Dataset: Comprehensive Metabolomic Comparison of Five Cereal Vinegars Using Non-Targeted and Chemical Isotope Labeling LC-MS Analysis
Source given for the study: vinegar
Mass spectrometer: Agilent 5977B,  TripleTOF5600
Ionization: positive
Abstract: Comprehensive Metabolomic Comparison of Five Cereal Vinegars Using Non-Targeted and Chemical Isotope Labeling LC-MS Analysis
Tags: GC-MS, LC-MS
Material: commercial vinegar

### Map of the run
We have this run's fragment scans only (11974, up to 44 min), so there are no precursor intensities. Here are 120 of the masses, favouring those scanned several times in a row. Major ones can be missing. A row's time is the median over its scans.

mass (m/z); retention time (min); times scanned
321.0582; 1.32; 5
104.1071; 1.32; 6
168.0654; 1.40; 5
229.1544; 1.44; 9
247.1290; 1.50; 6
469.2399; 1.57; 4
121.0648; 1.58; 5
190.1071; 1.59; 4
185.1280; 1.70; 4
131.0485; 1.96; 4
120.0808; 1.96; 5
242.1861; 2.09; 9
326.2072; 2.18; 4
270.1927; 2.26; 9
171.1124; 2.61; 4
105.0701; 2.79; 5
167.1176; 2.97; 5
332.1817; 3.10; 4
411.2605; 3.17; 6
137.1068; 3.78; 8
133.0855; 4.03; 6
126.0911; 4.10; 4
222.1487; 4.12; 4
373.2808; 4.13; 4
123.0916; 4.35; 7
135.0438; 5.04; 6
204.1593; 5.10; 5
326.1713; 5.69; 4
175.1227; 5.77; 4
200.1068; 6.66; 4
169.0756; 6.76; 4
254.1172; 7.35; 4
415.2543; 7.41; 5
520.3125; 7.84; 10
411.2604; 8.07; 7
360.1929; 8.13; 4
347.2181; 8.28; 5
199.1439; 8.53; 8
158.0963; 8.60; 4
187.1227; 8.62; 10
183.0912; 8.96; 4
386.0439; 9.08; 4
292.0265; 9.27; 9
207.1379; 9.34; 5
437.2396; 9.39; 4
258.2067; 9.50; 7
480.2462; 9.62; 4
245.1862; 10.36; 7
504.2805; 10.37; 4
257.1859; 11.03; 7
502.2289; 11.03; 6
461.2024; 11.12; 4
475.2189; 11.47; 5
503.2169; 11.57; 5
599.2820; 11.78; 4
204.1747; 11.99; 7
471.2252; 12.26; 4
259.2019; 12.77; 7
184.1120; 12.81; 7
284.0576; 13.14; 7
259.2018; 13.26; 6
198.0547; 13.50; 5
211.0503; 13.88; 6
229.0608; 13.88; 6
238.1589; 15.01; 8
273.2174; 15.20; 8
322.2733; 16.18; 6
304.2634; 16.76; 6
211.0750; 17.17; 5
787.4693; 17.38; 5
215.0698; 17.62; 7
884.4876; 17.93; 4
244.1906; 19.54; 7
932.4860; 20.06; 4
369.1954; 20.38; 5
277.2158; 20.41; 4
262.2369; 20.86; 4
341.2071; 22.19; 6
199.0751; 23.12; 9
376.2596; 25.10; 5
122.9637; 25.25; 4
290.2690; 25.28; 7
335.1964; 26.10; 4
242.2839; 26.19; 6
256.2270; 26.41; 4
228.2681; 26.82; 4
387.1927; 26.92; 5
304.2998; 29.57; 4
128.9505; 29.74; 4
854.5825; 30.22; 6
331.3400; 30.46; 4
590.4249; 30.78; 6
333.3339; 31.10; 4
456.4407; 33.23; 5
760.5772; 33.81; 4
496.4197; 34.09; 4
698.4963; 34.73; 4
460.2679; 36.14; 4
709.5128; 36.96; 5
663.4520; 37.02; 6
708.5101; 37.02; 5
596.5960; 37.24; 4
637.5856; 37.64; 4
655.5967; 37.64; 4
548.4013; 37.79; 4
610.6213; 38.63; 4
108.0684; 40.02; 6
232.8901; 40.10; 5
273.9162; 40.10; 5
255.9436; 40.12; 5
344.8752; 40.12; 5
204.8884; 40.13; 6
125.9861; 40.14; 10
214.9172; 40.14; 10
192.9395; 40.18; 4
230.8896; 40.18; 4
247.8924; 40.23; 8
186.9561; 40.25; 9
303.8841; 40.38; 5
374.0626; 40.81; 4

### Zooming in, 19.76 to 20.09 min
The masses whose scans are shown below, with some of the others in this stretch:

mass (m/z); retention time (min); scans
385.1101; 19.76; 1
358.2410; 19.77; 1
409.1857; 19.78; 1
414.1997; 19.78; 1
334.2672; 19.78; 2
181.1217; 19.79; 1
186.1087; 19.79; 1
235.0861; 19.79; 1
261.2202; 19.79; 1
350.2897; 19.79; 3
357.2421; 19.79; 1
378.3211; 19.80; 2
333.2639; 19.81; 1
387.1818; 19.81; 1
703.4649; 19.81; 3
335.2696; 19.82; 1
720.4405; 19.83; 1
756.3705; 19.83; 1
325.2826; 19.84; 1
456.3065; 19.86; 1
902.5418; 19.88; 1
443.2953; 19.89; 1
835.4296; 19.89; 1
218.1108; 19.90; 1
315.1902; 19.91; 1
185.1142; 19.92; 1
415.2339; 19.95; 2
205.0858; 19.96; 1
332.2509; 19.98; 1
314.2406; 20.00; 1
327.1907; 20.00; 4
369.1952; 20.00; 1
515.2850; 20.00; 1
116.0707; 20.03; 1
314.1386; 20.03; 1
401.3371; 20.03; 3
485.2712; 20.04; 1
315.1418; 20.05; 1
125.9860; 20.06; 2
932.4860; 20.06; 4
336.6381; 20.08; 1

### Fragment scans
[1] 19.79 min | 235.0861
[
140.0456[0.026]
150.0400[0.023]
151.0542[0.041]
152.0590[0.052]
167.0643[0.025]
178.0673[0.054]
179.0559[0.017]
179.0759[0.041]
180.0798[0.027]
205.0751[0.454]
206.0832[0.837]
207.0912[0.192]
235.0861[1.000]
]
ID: Fragment formulas: 207.0912 C14H11N2+, 205.0751 C14H9N2+, 151.0542 C12H7+. Likely formula C15H10N2O ([M+H]+, ion C15H11N2O+). Estimated probability 0.99.
Structure candidates for C15H10N2O [M+H]+, most likely first: 1-(furan-3-yl)-9H-pyrido[3,4-b]indole, c1ccc2c(c1)[nH]c1c(-c3ccoc3)nccc12, p=0.08; 2,10-dihydropyrrolo[2,3-a]carbazole-3-carbaldehyde, O=CC1=c2ccc3c([nH]c4ccccc43)c2=NC1, p=0.04; 1-(furan-2-yl)-9H-pyrido[3,4-b]indole, c1coc(-c2nccc3c2[nH]c2ccccc23)c1, p=0.04; none of these, p=0.84

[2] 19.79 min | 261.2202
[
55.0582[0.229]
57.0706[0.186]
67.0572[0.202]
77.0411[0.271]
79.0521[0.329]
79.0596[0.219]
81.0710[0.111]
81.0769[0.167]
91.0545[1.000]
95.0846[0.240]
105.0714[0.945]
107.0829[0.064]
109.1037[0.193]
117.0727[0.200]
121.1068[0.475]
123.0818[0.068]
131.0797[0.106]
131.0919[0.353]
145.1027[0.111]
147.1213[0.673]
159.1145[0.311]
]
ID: Low-mass fragments fit 91.0545 C7H7+, 81.0710 C6H9+, 57.0706 C4H9+.

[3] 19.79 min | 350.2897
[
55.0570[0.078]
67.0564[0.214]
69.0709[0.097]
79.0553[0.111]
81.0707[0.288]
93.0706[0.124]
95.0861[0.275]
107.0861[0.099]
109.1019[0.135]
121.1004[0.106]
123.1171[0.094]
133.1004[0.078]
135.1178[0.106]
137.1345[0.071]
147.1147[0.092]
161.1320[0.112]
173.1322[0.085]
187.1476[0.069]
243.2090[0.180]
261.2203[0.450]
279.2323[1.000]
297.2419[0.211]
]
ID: Fragment formulas: 279.2323 C18H31O2+, 261.2203 C18H29O+, 95.0861 C7H11+, 81.0707 C6H9+. Likely formula C18H36O5 ([M+NH4]+, ion C18H40NO5+). Estimated probability 0.95. Likely class: Fatty Acyls.
Structure candidates for C18H36O5 [M+NH4]+, most likely first: Isophloionolic acid, O=C(O)CCCCCCCC(O)C(O)CCCCCCCCO, p=0.19; none of these, p=0.81

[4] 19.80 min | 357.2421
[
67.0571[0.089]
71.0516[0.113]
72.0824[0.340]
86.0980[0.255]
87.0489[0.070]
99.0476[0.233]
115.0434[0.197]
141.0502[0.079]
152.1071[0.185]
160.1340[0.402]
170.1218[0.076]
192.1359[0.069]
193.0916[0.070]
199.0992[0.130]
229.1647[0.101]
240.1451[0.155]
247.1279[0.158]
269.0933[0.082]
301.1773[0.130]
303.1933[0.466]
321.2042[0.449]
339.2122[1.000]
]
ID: Not annotated.

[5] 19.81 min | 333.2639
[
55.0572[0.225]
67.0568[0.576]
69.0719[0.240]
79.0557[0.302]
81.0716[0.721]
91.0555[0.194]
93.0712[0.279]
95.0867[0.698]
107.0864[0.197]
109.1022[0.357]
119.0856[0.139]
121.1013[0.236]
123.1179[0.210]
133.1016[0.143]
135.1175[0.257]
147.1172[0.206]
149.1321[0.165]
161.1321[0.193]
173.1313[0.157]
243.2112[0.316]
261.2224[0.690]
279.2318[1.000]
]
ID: Ion formula C18H37O5+; adduct and structure open. Another ion of the same compound would help confirm this. Estimated probability 0.91.

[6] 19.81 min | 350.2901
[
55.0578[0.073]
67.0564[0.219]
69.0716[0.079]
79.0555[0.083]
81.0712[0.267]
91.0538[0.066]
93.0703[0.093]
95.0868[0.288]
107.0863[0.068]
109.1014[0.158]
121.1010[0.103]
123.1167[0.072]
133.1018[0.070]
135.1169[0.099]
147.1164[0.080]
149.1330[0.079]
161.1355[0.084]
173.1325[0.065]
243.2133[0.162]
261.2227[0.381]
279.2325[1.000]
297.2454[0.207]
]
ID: Assigned ions: 279.2325 C18H31O2+, 261.2227 C18H29O+, 121.1010 C9H13+, 109.1014 C8H13+. Likely formula C18H36O5 ([M+NH4]+, ion C18H40NO5+). Estimated probability 0.95. Likely class: Fatty Acyls.
Structure candidates for C18H36O5 [M+NH4]+, most likely first: Isophloionolic acid, O=C(O)CCCCCCCC(O)C(O)CCCCCCCCO, p=0.19; none of these, p=0.81

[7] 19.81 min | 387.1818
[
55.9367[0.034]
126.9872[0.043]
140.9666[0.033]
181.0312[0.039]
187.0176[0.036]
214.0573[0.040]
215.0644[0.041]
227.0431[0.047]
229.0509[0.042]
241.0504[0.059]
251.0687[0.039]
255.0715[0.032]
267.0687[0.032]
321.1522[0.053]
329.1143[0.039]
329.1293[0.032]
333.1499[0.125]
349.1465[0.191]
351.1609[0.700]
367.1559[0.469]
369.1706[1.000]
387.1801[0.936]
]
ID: Precursor loses H2O to 369.1706, 2 H2O to 351.1609, 3 H2O to 333.1499.

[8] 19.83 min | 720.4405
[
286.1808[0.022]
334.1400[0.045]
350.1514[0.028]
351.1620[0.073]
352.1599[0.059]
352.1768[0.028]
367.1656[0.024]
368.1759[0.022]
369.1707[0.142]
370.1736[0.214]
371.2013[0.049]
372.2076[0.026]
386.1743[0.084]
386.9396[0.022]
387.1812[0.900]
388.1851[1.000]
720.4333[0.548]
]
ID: Tentative formulas, best first: C36H67NO11P+ 0.12.

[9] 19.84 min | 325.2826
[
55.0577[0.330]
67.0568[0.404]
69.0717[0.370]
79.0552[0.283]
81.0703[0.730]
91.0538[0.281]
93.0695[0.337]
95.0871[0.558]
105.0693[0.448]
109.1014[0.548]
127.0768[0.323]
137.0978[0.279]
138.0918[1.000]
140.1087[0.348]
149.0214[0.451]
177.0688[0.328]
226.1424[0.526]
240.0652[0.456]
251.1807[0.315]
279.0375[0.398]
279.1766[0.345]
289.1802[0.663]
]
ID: Low-mass fragments fit 109.1014 C8H13+, 93.0695 C7H9+, 91.0538 C7H7+, 81.0703 C6H9+, 79.0552 C6H7+.

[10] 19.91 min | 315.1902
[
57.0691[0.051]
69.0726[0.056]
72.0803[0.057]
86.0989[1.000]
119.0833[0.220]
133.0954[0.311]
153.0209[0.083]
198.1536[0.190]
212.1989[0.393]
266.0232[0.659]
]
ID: Ion formula probably C18H28NaO3+. Another ion of the same compound would help confirm this. Much of the strong signal is not assigned to this ion.

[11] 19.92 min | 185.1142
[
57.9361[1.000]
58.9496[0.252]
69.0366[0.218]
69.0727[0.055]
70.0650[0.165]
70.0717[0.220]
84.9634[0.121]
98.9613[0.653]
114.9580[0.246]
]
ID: Reads as inorganic or metal-containing ion. Estimated probability 0.80.

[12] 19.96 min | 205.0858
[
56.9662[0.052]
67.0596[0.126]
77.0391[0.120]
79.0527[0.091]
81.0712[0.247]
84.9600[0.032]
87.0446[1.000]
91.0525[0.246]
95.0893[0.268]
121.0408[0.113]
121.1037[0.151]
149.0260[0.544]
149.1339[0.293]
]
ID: Ion formula probably C12H13O3+. The call may need more than this one scan. Much of the strong signal is not assigned to this ion.

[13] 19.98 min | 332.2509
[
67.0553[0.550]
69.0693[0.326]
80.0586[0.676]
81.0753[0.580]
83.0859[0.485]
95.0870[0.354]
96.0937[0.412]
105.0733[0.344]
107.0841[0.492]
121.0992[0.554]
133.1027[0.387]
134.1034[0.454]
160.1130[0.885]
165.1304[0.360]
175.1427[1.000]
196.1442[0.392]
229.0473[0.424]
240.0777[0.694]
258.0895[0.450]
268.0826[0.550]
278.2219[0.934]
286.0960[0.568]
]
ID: Low-mass fragments fit 83.0859 C6H11+, 69.0693 C5H9+, 67.0553 C5H7+.

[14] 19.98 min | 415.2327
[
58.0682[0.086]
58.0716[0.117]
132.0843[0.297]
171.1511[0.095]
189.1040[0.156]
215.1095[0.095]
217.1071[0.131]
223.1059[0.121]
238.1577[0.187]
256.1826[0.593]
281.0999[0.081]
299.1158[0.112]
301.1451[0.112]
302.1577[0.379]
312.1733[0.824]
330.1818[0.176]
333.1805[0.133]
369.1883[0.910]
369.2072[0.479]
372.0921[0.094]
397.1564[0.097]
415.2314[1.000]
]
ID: Assigned product ions: 333.1805 C18H25N2O4+, 330.1818 C18H24N3O3+, 238.1577 C17H20N+. Ion formula probably C22H31N4O4+. Estimated probability 0.80.

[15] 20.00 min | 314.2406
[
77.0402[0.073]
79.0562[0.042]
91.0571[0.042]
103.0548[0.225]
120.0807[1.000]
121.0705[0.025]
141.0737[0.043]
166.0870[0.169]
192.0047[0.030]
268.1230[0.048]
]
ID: Low-mass fragments fit 103.0548 C8H7+.

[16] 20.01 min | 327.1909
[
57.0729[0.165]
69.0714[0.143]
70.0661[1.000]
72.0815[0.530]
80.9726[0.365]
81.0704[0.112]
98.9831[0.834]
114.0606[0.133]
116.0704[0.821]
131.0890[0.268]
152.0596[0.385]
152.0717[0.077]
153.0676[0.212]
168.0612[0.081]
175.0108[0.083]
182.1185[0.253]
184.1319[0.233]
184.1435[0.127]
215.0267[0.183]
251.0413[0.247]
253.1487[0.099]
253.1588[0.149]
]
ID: Assigned product ions: 116.0704 C5H10NO2+, 72.0815 C4H10N+, 70.0661 C4H8N+. Likely formula C16H26N2O5 ([M+H]+, ion C16H27N2O5+).

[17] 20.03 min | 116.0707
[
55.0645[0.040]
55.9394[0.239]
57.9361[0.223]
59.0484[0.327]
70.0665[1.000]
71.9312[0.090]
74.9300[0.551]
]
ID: Precursor loses CH2O2 to 70.0665. Ion formula C5H10NO2+; adduct and structure open. Possibly formed in the source.

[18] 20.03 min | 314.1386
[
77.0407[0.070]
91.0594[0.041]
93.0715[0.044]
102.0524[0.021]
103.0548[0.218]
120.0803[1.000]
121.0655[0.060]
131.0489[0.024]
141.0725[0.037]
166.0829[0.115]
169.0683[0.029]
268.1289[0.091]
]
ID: Low-mass fragments fit 121.0655 C8H9O+, 103.0548 C8H7+.

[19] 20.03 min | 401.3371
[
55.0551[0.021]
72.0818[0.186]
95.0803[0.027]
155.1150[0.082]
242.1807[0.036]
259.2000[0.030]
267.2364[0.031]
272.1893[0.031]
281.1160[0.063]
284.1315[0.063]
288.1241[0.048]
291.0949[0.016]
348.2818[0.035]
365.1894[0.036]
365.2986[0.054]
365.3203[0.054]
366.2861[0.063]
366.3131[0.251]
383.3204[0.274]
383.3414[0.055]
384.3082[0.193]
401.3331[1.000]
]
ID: Low-mass fragments fit 72.0818 C4H10N+, 55.0551 C4H7+.

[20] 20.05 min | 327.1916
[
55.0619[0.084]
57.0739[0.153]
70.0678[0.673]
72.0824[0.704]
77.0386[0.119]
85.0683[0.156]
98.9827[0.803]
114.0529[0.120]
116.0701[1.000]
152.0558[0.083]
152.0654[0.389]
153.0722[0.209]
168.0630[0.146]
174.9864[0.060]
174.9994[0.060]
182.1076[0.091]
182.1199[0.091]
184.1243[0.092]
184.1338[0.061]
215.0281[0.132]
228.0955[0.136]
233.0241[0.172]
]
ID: Assigned ions: 184.1338 C10H18NO2+, 152.0558 C4H10NO5+, 116.0701 C5H10NO2+, 77.0386 C6H5+. Ion formula probably C16H27N2O5+. Much of the strong signal is not assigned to this ion.

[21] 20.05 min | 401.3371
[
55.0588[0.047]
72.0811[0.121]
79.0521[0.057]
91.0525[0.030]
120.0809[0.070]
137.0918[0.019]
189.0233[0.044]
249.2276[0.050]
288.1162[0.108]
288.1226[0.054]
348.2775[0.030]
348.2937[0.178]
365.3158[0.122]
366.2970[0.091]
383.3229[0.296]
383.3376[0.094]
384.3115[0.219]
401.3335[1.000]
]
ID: Precursor loses NH3 to 384.3115, 2 H2O to 365.3158. Low-mass fragments fit 120.0809 C8H10N+, 72.0811 C4H10N+.

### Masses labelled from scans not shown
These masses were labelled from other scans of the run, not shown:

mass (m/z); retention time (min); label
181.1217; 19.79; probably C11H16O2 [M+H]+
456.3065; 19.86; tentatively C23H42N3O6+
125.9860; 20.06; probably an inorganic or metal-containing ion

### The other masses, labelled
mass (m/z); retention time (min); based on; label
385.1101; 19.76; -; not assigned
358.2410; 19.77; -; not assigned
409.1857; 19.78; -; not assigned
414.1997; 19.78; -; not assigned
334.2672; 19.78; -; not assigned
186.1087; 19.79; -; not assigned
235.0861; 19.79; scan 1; probably C15H10N2O [M+H]+
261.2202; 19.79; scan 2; not assigned
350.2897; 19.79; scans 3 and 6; probably C18H36O5 [M+NH4]+
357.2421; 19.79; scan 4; not assigned
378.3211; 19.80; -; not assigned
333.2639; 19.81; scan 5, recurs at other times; probably C18H37O5+ (perhaps background, or a peak's tail)
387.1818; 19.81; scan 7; not assigned
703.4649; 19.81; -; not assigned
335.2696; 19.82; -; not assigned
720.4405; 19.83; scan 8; not assigned
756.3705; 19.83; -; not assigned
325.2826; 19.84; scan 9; not assigned
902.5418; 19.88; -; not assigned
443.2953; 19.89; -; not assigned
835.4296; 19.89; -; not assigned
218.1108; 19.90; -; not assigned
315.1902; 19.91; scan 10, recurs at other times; tentatively C18H28NaO3+ (the spectrum may be mixed) (perhaps background, or a peak's tail)
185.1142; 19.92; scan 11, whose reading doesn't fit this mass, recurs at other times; not assigned (perhaps background, or a peak's tail)
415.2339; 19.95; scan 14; tentatively C22H31N4O4+
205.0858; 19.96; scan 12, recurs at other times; tentatively C12H13O3+ (the spectrum may be mixed) (perhaps background, or a peak's tail)
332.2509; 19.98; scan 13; not assigned
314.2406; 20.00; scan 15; not assigned
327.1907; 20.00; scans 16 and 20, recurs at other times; probably C16H26N2O5 [M+H]+ (perhaps background, or a peak's tail)
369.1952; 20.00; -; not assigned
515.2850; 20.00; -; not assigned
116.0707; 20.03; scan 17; probably C5H10NO2+
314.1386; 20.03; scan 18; not assigned
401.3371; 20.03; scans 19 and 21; not assigned
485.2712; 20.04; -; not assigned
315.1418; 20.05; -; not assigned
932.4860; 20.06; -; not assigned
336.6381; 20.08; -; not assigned